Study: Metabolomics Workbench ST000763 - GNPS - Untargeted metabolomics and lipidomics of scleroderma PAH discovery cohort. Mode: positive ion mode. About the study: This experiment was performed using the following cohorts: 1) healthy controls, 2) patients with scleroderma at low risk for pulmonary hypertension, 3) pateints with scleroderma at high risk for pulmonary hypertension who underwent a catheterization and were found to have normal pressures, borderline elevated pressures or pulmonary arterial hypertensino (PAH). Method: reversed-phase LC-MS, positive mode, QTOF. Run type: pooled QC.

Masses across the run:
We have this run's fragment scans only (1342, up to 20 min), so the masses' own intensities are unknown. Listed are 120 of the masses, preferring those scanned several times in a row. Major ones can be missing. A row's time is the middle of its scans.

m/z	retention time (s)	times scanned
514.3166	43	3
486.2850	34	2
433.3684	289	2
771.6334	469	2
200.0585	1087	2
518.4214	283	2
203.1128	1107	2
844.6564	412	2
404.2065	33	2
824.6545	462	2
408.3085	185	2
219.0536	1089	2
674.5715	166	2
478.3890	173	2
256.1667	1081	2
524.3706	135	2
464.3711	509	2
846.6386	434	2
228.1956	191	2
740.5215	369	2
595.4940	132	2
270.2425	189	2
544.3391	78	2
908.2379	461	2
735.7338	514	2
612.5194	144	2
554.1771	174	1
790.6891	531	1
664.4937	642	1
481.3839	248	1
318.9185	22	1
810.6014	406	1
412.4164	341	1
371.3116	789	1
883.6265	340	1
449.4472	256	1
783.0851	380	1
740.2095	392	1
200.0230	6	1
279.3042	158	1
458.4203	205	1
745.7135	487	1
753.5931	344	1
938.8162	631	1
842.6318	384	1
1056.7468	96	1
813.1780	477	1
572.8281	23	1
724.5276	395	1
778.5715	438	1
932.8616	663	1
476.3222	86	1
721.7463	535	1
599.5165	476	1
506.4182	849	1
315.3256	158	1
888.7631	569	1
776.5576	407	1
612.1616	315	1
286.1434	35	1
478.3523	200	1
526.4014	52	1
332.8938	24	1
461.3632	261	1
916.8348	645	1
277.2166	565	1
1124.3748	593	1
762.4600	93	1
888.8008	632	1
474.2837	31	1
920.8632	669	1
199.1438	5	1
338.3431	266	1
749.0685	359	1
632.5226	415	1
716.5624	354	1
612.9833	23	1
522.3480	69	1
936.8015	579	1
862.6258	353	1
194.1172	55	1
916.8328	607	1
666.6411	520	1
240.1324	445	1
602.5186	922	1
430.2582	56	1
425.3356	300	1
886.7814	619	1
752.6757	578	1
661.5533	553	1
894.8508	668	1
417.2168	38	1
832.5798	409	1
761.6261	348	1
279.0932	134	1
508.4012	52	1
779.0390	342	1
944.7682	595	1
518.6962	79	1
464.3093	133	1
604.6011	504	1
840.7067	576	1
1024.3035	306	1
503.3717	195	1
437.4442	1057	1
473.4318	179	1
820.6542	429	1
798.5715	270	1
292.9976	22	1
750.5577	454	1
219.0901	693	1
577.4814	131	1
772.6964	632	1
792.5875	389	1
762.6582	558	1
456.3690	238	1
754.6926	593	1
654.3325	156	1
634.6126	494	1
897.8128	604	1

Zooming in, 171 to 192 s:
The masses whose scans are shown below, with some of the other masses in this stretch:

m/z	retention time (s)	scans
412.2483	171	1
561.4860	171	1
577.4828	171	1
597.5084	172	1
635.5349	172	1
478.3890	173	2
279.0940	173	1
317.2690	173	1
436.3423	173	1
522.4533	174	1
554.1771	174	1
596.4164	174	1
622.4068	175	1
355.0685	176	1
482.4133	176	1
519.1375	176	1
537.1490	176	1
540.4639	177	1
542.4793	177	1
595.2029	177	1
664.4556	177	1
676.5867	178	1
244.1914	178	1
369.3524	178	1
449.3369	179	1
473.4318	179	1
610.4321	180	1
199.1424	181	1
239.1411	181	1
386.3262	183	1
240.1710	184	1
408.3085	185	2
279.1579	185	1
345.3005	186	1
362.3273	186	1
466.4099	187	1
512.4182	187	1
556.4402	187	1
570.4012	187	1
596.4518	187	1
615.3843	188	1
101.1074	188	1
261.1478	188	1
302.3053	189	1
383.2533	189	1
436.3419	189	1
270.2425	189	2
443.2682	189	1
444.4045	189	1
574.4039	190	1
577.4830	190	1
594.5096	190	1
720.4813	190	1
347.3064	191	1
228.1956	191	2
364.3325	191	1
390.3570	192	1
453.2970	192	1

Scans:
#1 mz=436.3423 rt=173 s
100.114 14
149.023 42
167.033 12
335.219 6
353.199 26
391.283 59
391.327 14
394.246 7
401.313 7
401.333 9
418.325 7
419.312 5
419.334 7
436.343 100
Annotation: The ion is C26H46NO4+. This scan alone may not settle the call.

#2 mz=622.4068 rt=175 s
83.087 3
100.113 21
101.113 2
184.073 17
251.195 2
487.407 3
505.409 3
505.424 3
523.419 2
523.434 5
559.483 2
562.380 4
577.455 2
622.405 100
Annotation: Best ion formula, uncertain: C31H61NO9P+. Class: Glycerophospholipids. This scan alone may not settle the call.
Peak assignments: 622.405: precursor; 184.073: C5H15NO4P+; 100.113: C6H14N+

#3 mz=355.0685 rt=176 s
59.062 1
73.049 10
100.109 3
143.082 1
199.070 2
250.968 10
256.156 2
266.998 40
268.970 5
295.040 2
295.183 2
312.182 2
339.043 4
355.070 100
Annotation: Reads as siloxane background ion.

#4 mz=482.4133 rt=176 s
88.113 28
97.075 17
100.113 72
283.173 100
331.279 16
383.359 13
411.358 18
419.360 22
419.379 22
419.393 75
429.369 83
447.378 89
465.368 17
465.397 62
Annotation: Neutral losses: H2O + NH3 to 447.378. Fragments with one fitting formula: 88.113 C5H14N+.

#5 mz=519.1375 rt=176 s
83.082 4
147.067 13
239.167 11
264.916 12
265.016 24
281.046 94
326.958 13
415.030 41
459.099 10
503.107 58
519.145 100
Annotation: Reads as siloxane background ion.

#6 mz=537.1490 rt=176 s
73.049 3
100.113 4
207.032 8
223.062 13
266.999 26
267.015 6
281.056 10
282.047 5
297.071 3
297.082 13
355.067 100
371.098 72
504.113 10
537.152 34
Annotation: Reads as siloxane background ion.

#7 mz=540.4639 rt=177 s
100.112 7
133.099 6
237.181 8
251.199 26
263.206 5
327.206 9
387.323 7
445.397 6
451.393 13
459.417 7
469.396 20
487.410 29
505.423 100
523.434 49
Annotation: Fragments with one fitting formula: 100.112 C6H14N+. Tentative formulas, best first: C32H62NO5+ 0.50.

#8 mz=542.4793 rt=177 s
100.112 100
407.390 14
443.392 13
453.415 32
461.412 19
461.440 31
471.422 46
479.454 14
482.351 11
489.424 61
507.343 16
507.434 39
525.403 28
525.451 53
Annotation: Neutral losses: NH3 to 525.451. Fragments with one fitting formula: 100.112 C6H14N+.

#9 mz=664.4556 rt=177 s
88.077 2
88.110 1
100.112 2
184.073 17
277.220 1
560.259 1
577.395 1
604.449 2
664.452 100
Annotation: Best ion formula, uncertain: C34H67NO9P+.
Peak assignments: 664.452: precursor; 184.073: C5H15NO4P+; 100.112: C6H14N+

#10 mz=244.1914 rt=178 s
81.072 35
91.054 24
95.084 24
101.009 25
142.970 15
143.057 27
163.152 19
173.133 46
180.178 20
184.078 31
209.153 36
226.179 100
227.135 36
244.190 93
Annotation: Likely formula C13H25NO3 ([M+H]+, ion C13H26NO3+).

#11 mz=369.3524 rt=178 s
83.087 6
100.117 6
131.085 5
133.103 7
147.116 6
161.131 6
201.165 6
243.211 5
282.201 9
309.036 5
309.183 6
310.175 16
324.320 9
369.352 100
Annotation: The ion is C27H45+. This scan alone may not settle the call.

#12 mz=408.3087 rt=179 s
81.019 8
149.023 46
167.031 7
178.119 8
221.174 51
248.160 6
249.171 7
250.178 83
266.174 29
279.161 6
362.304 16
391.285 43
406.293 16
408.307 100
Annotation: Neutral losses: CH2O2 to 362.304. Tentative formulas, best first: C22H43NNaO4+ 0.09.

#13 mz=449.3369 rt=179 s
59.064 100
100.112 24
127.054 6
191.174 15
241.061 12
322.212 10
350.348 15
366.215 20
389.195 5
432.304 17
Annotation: Fragments with one fitting formula: 127.054 C10H7+, 100.112 C6H14N+.

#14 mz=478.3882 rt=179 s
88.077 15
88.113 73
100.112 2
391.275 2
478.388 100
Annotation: The ion is C29H52NO4+. This scan alone may not settle the call.
Peak assignments: 478.388: precursor; 88.113: C5H14N+

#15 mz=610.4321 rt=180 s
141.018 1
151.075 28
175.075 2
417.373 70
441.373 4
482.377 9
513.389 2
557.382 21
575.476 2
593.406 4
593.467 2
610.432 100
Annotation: Likely formula C34H56O8 ([M+NH4]+, ion C34H60NO8+). Class: Prenol lipids.
Candidates for C34H56O8 [M+NH4]+, with the chance of each: Cc1c(OC2OC(C(=O)O)C(O)C(O)C2O)cc2c(c1C)OC(C)(CCCC(C)CCCC(C)CCCC(C)C)CC2 (in silico), p=0.19; not listed, p=0.81
Peak assignments: 610.432: precursor; 593.406: C34H57O8+; 557.382: C34H53O6+; 482.377: C32H50O3+•; 441.373: C30H49O2+; 417.373: C28H49O2+; 151.075: C9H11O2+

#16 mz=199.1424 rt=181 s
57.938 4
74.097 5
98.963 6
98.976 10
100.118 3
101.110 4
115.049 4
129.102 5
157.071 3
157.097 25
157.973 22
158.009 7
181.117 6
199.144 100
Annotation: Fragments with one fitting formula: 74.097 C4H12N+.

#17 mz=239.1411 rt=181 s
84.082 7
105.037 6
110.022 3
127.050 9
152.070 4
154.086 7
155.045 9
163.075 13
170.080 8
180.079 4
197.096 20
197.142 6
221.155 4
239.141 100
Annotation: Neutral losses: C3H6 to 197.096. Fragments with one fitting formula: 154.086 C8H12NO2+.

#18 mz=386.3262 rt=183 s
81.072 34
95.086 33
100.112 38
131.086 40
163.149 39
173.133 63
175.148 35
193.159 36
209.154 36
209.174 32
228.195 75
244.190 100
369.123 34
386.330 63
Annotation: Tentative formulas, best first: C22H44NO4+ 0.71. Top candidate: [M+H]+ of C22H43NO4. If C22H44NO4+: fragment formulas: 244.190 C13H26NO3+, 228.195 C13H26NO2+, 209.154 C13H21O2+, 193.159 C13H21O+, 175.148 C13H19+, 173.133 C13H17+, 163.149 C12H19+, 131.086 C10H11+, 100.112 C6H14N+, 95.086 C7H11+.

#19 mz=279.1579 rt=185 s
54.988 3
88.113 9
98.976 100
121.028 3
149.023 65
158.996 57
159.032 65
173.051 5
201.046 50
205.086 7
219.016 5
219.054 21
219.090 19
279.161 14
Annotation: Reads as calcium adduct ion (CaC10H27N2O4+).

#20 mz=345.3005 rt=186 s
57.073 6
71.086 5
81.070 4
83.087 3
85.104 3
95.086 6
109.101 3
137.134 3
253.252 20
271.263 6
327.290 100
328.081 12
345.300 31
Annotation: The ion is C20H41O4+. Class: Glycerolipids.
Peak assignments: 345.300: precursor; 327.290: C20H39O3+; 271.263: C17H35O2+; 253.252: C17H33O+; 95.086: C7H11+; 71.086: C5H11+

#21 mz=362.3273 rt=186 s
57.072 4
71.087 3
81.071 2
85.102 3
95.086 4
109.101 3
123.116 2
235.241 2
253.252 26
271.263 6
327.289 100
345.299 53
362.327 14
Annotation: Likely the lipid MG 17:0 (C20H40O4, [M+NH4]+).
Peak assignments: 362.327: precursor; 345.299: C20H41O4+; 327.289: C20H39O3+; 271.263: C17H35O2+; 253.252: C17H33O+

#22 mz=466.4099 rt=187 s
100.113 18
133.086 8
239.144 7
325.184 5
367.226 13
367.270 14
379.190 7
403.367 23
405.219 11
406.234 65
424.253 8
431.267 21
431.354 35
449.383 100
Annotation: The ion is C25H56NO6+. This scan alone may not settle the call.

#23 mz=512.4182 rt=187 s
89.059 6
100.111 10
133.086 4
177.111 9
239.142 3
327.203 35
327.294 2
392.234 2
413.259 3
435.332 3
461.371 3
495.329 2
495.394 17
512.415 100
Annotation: The ion is C26H58NO8+. Class: Organooxygen compounds.
Peak assignments: 512.415: precursor; 435.332: C23H47O7+; 327.203: C14H31O8+; 177.111: C8H17O4+; 133.086: C6H13O3+; 89.059: C4H9O2+

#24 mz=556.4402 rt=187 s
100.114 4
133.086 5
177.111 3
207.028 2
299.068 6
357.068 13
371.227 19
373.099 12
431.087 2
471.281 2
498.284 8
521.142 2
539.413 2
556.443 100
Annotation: Likely formula C28H58O9 ([M+NH4]+, ion C28H62NO9+).

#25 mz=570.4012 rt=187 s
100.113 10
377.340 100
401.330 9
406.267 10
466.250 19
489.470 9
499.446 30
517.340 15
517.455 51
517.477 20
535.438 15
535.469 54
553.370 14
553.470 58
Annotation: The ion is C31H56NO8+. This scan alone may not settle the call.

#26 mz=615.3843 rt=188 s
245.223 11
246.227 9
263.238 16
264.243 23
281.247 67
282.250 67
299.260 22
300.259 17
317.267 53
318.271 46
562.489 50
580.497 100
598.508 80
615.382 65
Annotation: Best ion formula, uncertain: C34H56NaO8+. Another ion of the same compound would help confirm this.

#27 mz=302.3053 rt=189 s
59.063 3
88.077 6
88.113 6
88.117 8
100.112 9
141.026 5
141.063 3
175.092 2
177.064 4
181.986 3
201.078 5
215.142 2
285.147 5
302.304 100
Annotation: The ion is C18H40NO2+.

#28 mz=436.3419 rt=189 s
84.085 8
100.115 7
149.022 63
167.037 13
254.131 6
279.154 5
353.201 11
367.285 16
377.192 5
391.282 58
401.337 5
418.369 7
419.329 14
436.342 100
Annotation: The ion is C26H46NO4+. This scan alone may not settle the call.

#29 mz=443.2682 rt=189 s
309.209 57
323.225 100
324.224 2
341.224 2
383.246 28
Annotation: Neutral losses: C2H4O2 to 383.246. Tentative formulas, best first: C21H39N4O4S+ 0.12.

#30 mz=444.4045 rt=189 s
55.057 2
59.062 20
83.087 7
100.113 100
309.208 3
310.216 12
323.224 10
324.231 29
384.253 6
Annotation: Fragments with one fitting formula: 100.113 C6H14N+. Tentative formulas, best first: C26H54NO4+ 0.10.

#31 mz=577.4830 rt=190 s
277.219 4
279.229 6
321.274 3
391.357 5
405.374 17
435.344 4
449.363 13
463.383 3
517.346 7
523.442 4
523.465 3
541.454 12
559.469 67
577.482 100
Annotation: Best ion formula, uncertain: C36H65O5+.
Peak assignments: 577.482: precursor; 559.469: C36H63O4+; 449.363: C28H49O4+; 435.344: C27H47O4+; 405.374: C27H49O2+; 391.357: C26H47O2+

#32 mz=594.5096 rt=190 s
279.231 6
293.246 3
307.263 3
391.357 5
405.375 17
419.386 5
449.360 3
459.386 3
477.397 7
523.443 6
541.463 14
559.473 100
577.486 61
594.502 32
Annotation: The ion is C36H68NO5+.
Peak assignments: 594.502: precursor; 577.486: C36H65O5+; 559.473: C36H63O4+; 541.463: C36H61O3+; 419.386: C28H51O2+; 391.357: C26H47O2+; 279.231: C18H31O2+

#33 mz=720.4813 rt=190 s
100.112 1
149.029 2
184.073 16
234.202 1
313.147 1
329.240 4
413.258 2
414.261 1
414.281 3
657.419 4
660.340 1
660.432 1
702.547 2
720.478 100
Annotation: Tentatively the lipid PS 31:1 (C37H70NO10P, [M+H]+). This scan alone may not settle the call.
Peak assignments: 720.478: precursor; 414.261: C18H41NO7P+; 184.073: C5H15NO4P+; 100.112: C6H14N+

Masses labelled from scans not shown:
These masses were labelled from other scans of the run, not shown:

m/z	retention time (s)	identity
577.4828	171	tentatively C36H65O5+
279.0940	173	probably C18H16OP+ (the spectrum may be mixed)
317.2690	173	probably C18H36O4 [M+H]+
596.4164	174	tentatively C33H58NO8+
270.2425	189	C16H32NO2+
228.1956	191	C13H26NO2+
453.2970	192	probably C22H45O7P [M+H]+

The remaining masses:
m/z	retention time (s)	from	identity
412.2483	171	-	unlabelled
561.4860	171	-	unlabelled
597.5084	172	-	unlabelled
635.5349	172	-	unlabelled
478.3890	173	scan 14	probably C29H52NO4+
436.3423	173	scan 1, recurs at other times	probably C26H46NO4+ (perhaps background, or a peak's tail)
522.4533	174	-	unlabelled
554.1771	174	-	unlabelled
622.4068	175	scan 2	tentatively C31H61NO9P+
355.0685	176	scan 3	probably a siloxane background ion
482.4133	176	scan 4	unlabelled
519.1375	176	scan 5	probably a siloxane background ion
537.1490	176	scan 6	probably a siloxane background ion
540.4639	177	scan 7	unlabelled
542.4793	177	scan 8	unlabelled
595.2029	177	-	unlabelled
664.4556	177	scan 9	tentatively C34H67NO9P+
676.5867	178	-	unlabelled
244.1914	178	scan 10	probably C13H25NO3 [M+H]+
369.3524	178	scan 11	probably C27H45+
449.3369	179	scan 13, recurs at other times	unlabelled (perhaps background, or a peak's tail)
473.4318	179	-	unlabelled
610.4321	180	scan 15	probably C34H56O8 [M+NH4]+
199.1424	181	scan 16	unlabelled
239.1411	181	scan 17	unlabelled
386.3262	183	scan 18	unlabelled
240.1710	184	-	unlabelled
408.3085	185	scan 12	unlabelled
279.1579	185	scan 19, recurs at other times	probably a calcium adduct ion (perhaps background, or a peak's tail)
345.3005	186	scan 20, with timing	probably [M+H]+ of the molecule that gives 362.3273 (likely MG 17:0)
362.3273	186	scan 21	likely MG 17:0, C20H40O4 [M+NH4]+
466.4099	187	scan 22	probably C25H56NO6+
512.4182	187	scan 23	C26H58NO8+
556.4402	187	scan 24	probably C28H58O9 [M+NH4]+
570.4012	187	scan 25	probably C31H56NO8+
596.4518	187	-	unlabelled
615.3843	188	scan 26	tentatively C34H56NaO8+
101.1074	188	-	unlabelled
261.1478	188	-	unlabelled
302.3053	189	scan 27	probably C18H40NO2+
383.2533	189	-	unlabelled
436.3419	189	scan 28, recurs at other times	probably C26H46NO4+ (perhaps background, or a peak's tail)
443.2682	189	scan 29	unlabelled
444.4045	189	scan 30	unlabelled
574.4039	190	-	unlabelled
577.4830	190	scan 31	tentatively C36H65O5+
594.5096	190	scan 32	C36H68NO5+
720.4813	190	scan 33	tentatively PS 31:1, C37H70NO10P [M+H]+
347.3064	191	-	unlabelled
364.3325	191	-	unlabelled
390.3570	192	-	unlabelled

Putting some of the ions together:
- At 186 s, 2 masses probably come from one molecule, likely MG 17:0 (C20H40O4): 362.3273 [M+NH4]+ and 345.3005 [M+H]+.